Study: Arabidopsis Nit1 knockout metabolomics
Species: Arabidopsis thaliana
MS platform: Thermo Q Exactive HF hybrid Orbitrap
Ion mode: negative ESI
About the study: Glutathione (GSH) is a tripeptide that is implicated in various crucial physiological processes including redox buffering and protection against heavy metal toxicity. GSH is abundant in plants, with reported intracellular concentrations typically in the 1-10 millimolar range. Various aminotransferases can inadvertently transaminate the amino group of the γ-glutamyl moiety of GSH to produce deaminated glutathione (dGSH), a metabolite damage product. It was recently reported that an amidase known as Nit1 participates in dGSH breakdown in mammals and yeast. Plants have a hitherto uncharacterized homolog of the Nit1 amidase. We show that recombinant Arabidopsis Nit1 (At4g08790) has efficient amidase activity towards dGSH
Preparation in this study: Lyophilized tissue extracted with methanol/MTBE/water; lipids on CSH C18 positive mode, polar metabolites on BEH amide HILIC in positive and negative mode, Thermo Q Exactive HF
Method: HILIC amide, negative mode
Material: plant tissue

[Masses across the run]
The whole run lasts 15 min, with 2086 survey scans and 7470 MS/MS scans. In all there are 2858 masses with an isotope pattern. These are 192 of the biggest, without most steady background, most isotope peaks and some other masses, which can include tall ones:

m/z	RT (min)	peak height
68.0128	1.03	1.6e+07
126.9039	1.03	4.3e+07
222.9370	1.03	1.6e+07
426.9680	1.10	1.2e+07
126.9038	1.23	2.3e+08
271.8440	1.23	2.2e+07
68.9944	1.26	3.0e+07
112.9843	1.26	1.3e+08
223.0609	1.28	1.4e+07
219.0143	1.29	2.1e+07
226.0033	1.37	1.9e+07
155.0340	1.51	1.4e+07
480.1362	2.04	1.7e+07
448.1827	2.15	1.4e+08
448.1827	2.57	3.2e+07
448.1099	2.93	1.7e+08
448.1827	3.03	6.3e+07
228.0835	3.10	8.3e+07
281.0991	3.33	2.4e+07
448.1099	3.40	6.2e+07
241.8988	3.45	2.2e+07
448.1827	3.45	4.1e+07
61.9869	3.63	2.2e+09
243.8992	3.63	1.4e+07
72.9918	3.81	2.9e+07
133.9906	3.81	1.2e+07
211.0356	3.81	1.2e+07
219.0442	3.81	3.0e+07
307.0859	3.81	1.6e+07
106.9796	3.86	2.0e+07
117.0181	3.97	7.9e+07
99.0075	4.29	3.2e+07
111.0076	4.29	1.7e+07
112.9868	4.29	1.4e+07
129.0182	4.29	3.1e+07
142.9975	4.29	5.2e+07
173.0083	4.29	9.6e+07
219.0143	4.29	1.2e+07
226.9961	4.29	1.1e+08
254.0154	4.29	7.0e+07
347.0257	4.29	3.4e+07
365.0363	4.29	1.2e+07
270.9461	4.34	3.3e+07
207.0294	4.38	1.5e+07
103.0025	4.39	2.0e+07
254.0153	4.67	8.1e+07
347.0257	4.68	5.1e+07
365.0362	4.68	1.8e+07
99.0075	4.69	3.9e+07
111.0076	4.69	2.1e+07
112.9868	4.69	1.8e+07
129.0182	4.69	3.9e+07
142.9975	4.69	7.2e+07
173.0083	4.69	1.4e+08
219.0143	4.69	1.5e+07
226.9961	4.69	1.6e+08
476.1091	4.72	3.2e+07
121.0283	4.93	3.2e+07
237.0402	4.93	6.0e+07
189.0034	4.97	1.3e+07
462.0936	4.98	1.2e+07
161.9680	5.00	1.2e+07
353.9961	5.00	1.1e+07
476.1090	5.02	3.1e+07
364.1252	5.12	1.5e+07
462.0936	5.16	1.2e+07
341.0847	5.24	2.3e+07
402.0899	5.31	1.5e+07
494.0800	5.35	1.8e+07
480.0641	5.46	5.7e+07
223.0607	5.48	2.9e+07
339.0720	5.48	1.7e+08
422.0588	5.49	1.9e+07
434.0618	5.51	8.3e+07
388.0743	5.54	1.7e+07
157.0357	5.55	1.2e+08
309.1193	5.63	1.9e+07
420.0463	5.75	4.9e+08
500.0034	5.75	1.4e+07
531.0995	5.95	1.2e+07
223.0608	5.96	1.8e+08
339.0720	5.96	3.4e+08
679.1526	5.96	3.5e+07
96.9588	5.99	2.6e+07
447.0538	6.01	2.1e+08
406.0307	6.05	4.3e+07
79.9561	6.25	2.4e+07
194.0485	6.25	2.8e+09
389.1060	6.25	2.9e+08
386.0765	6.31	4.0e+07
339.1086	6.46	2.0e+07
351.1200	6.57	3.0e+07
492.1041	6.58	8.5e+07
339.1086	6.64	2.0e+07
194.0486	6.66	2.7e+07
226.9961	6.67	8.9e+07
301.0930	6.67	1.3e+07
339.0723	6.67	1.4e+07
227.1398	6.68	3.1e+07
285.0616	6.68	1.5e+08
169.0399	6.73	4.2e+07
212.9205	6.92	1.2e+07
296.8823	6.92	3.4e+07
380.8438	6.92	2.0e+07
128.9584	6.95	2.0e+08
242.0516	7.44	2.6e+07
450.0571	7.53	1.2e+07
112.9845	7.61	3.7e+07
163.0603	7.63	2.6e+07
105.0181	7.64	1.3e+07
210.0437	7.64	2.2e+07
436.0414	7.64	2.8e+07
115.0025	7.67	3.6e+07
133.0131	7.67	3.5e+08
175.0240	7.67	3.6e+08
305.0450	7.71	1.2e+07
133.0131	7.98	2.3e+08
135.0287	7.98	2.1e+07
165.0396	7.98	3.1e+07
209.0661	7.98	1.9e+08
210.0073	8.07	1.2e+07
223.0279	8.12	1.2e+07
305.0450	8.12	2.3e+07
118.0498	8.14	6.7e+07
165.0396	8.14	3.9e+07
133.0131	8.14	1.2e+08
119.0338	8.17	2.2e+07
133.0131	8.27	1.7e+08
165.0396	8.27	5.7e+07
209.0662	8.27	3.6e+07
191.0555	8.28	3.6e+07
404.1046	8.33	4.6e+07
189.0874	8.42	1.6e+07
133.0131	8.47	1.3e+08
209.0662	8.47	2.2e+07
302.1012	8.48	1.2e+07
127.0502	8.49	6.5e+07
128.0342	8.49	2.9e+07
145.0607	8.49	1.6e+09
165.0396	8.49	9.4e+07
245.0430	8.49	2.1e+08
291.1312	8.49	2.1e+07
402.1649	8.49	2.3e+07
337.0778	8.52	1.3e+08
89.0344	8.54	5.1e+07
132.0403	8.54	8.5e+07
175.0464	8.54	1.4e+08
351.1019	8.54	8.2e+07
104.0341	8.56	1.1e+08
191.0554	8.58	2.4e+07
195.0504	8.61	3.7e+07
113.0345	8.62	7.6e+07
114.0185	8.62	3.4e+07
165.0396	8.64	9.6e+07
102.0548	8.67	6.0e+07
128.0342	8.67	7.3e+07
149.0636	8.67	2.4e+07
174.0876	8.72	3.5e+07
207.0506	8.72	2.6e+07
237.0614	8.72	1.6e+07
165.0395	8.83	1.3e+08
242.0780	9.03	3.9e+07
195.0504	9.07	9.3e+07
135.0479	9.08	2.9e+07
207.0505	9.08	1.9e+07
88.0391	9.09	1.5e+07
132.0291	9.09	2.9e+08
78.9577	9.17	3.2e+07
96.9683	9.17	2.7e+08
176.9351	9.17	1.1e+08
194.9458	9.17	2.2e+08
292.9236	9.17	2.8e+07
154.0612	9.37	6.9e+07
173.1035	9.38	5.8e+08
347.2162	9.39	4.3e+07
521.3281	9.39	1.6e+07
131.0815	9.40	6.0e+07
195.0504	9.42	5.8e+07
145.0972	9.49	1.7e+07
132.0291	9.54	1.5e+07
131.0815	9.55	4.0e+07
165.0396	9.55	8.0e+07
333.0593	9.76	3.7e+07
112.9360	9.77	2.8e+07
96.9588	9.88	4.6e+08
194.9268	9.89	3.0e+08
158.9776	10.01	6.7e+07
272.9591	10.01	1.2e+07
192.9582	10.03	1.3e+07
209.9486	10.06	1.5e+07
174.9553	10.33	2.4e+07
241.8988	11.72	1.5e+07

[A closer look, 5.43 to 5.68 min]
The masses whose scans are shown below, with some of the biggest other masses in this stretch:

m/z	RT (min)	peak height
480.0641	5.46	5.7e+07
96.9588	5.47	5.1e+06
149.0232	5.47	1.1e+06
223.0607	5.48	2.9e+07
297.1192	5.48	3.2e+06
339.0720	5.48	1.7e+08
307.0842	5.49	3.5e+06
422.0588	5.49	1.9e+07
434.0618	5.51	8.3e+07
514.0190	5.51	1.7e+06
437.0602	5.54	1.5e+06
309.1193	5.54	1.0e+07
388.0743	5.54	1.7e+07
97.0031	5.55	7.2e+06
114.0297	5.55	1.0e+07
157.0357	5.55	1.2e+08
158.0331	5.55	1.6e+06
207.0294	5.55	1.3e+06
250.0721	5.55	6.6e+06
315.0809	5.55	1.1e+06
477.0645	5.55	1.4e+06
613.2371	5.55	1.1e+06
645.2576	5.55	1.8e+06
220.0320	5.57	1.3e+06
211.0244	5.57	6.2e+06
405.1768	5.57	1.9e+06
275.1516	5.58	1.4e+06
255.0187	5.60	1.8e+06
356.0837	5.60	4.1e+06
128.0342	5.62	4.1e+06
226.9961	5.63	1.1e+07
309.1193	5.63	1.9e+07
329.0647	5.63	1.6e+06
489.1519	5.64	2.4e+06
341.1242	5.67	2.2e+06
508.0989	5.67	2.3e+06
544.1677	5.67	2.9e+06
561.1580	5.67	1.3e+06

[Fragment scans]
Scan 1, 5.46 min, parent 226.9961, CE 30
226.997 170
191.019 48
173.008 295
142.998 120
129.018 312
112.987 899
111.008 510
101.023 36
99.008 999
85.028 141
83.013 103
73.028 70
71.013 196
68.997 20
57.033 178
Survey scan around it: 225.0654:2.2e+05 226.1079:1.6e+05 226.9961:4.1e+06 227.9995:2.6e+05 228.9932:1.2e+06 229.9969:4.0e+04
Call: Likely formula C6H9ClO7 ([M-H]-, ion C6H8ClO7-).
Possible structures (probability):
O=C1OC(C(O)CO)C2(O)OC12O as [M+Cl]- (8%)
5-[(1S)-1,2-dihydroxyethyl]-4-hydroperoxyoxolane-2,3-dione, O=C1OC(C(O)CO)C(OO)C1=O as [M+Cl]- (7%)
5-[(1S)-1,2-dihydroxyethyl]-3,3-dihydroxyoxolane-2,4-dione, O=C1OC(C(O)CO)C(=O)C1(O)O as [M+Cl]- (6%)
O=C(O)C(O)C(O)C(Cl)C(O)C(=O)O as [M-H]- (in silico) (4%)
none of these (75%)
Peak formulas, by exact mass:
57.033 = C3H5O-
71.013 = C3H3O2-
73.028 = C3H5O2-
83.013 = C4H3O2-
85.028 = C4H5O2-
99.008 = C4H3O3-
111.008 = C5H3O3-
112.987 = C4HO4-
129.018 = C5H5O4- (loss of CH3ClO3)
142.998 = C5H3O5-
173.008 = C6H5O6-
191.019 = C6H7O7- (loss of HCl)
226.997 = precursor

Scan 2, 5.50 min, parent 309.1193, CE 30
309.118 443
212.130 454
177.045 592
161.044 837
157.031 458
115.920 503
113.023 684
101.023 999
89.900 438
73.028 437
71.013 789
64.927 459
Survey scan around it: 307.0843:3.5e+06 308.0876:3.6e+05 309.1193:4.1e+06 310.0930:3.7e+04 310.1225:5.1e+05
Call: Likely formula C12H22O9 ([M-H]-, ion C12H21O9-).
Possible structures for C12H22O9 [M-H]- (probability):
OCC1OC(OCC2CC(O)C(O)CO2)C(O)C(O)C1O (8%)
OCC1OCCC(OC2OC(CO)C(O)C(O)C2O)C1O (8%)
COC1OC(COC2OC(C)C(O)C(O)C2O)C(O)C1O (8%)
OCC1CCC(O)C(OC2OC(CO)C(O)C(O)C2O)O1 (6%)
none of these (70%)
Peak formulas, by exact mass:
71.013 = C3H3O2-
73.028 = C3H5O2-
101.023 = C4H5O3-
113.023 = C5H5O3-
161.044 = C6H9O5-
309.118 = precursor

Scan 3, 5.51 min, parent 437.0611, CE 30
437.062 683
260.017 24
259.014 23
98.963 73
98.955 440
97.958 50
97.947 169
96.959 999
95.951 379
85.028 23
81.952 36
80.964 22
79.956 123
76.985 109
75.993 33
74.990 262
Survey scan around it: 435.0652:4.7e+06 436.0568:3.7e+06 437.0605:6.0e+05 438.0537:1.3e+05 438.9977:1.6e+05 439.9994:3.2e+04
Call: Likely inorganic or metal-containing ion.

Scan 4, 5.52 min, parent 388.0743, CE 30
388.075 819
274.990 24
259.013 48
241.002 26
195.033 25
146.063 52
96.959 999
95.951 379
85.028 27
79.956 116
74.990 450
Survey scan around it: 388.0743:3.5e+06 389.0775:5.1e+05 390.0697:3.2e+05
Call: Tentative formulas, best first: C12H22NO9S2- 0.71. If right, neutral C12H23NO9S2, [M-H]-. If C12H22NO9S2-: assigned ions: 146.063 C6H12NOS-, 96.959 HO4S-, 74.990 C2H3OS-.

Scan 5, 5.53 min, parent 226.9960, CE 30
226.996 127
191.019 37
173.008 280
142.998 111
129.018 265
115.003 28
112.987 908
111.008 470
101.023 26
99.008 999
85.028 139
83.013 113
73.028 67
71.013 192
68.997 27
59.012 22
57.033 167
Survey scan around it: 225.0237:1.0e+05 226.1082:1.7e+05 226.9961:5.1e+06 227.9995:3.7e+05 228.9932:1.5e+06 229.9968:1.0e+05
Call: Likely formula C6H9ClO7 ([M-H]-, ion C6H8ClO7-).
Possible structures (probability):
O=C1OC(C(O)CO)C2(O)OC12O as [M+Cl]- (8%)
5-[(1S)-1,2-dihydroxyethyl]-4-hydroperoxyoxolane-2,3-dione, O=C1OC(C(O)CO)C(OO)C1=O as [M+Cl]- (7%)
5-[(1S)-1,2-dihydroxyethyl]-3,3-dihydroxyoxolane-2,4-dione, O=C1OC(C(O)CO)C(=O)C1(O)O as [M+Cl]- (6%)
O=C(O)C(O)C(O)C(Cl)C(O)C(=O)O as [M-H]- (in silico) (4%)
none of these (75%)
Peak formulas, by exact mass:
57.033 = C3H5O-
71.013 = C3H3O2-
73.028 = C3H5O2-
83.013 = C4H3O2-
85.028 = C4H5O2-
99.008 = C4H3O3-
111.008 = C5H3O3-
112.987 = C4HO4-
129.018 = C5H5O4- (loss of CH3ClO3)
142.998 = C5H3O5-
173.008 = C6H5O6-
226.996 = precursor

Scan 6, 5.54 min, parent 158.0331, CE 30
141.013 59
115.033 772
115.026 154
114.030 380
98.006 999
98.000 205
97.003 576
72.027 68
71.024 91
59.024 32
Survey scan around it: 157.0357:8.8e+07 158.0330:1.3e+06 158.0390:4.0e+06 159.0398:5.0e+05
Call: No confident match or formula. The spectrum may be mixed.

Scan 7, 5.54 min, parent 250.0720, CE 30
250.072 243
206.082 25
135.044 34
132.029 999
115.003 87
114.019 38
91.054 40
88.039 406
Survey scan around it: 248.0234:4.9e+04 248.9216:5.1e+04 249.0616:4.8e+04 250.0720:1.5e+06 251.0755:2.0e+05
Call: Likely Phenylacetylaspartic acid, O=C(O)CC(NC(=O)Cc1ccccc1)C(=O)O (C12H13NO5, [M-H]-). Likely class: Carboxylic acids and derivatives.
Possible structures for C12H13NO5 [M-H]- (probability):
Phenylacetylaspartic acid, O=C(O)CC(NC(=O)Cc1ccccc1)C(=O)O (85%)
none of these (15%)
Peak formulas, by exact mass:
88.039 = C3H6NO2-
91.054 = C7H7- (piece *Cc1ccccc1)
115.003 = C4H3O4- (piece *C(CC(=O)O)C(=O)O)
132.029 = C4H6NO4- (piece *NC(CC(=O)O)C(=O)O)
250.072 = precursor

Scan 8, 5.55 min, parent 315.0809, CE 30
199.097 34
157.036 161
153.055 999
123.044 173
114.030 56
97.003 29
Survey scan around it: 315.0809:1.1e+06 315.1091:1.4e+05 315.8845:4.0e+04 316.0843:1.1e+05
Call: Tentative formulas, best first: C12H15N2O8- 0.31.

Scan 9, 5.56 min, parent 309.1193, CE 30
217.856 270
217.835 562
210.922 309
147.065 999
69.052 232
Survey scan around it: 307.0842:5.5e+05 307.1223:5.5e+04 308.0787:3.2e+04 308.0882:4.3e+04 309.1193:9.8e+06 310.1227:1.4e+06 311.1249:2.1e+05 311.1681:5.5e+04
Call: Composition C12H21O9-; not identified further. A better scan would help confirm this. Much of the strong signal is not assigned to this ion.

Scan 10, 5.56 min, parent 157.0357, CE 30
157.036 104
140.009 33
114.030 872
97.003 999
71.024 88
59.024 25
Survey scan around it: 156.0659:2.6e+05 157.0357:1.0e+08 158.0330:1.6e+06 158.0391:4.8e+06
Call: Level 2: Allantoin | C4H6N4O3 | [M-H]- | N=C(O)NC1N=C(O)N=C1O Could also be allantonin (NC(=O)Nc1[nH]c(=O)[nH]c1O).
Peak formulas, by exact mass:
71.024 = C2H3N2O- (loss of C2H2N2O2)
97.003 = C3HN2O2- (loss of CH4N2O)
114.030 = C3H4N3O2- (loss of HNCO)
140.009 = C4H2N3O3- (loss of NH3)
157.036 = precursor

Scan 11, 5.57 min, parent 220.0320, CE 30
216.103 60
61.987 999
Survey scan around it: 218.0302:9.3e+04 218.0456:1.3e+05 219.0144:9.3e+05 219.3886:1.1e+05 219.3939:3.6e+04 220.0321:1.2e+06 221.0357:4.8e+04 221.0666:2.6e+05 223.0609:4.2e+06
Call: Appears at about the same time as scan 10, and together they fit one molecule, C4H6N4O3, as [M-H]- there and [M+NO3]- here. From this scan alone: Likely inorganic or metal-containing ion.

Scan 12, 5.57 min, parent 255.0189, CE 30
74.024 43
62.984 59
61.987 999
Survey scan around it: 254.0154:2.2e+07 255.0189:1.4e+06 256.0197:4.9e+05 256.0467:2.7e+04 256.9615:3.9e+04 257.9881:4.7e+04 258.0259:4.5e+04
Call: Likely inorganic or metal-containing ion.

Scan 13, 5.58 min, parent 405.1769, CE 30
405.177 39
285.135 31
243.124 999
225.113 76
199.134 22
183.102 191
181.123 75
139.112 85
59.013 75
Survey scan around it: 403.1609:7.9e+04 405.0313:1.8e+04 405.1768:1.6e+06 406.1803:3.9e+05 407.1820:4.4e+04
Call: Losses from the precursor: C6H10O5 to 243.124. Low-mass fragments fit 59.013 C2H3O2-. Tentative formulas, best first: C19H25N4O6- 0.33.

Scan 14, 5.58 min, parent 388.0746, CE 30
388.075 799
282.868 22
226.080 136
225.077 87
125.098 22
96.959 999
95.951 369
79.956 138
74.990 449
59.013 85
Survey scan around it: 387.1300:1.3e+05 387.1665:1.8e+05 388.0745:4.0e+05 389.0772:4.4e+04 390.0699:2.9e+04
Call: Low-mass fragments fit 59.013 C2H3O2-.

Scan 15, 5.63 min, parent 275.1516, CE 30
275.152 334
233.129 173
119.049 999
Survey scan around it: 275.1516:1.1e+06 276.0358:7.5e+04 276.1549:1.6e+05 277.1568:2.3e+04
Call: Likely Coumaroyl agmatine, NC(N)=NCCCCNC(=O)C=Cc1ccc(O)cc1 (C14H20N4O2, [M-H]-).
Possible structures for C14H20N4O2 [M-H]- (probability):
Coumaroyl agmatine, NC(N)=NCCCCNC(=O)C=Cc1ccc(O)cc1 (76%)
none of these (24%)
Peak formulas, by exact mass:
119.049 = C8H7O- (piece *C=Cc1ccc(O)cc1)
275.152 = precursor

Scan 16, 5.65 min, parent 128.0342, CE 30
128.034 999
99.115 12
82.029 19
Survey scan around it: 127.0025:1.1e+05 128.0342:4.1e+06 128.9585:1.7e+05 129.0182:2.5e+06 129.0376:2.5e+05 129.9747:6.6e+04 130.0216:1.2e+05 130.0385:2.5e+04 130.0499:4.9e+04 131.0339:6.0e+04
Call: Best ion formula, uncertain: C5H6NO3-. A better scan would help confirm this.
Peak formulas, by exact mass:
82.029 = C4H4NO- (loss of CH2O2)
128.034 = precursor

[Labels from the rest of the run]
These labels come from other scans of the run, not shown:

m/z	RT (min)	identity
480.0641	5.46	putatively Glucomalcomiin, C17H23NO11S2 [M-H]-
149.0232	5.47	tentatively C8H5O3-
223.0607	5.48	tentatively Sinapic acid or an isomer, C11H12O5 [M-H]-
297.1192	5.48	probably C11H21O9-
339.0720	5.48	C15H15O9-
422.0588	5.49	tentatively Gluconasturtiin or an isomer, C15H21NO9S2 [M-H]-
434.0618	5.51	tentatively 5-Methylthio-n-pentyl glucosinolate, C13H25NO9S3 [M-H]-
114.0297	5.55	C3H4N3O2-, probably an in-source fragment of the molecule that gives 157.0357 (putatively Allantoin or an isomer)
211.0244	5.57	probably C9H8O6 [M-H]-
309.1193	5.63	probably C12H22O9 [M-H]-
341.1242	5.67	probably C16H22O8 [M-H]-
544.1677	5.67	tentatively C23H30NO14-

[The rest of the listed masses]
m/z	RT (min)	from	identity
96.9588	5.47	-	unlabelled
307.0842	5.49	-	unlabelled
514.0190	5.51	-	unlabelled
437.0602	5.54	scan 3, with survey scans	probably an isotope peak of 434.0618
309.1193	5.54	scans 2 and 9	probably C12H22O9 [M-H]-
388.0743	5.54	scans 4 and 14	unlabelled
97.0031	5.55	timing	probably an in-source fragment of the molecule that gives 157.0357 (putatively Allantoin or an isomer)
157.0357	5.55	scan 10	putatively Allantoin or an isomer, C4H6N4O3 [M-H]-
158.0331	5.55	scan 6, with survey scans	probably an isotope peak of 157.0357
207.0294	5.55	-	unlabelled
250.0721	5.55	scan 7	likely Phenylacetylaspartic acid, C12H13NO5 [M-H]-
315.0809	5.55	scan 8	unlabelled
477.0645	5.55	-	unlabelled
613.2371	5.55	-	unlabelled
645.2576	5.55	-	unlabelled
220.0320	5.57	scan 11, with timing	probably [M+NO3]- of the molecule that gives 157.0357 (putatively Allantoin or an isomer)
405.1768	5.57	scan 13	unlabelled
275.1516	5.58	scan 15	likely Coumaroyl agmatine, C14H20N4O2 [M-H]-
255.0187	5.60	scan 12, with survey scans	probably an isotope peak of 254.0153
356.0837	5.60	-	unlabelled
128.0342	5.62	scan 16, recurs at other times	tentatively C5H6NO3- (perhaps background, or a peak's tail)
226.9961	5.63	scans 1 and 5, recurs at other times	probably C6H9ClO7 [M-H]- (perhaps background, or a peak's tail)
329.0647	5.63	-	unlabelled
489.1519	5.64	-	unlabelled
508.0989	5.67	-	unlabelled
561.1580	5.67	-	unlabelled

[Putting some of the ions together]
- At 5.55 min, 4 masses probably come from one molecule, putatively Allantoin or an isomer (C4H6N4O3): 157.0357 [M-H]-, 220.0320 [M+NO3]-, 97.0031 fragment and 114.0297 fragment.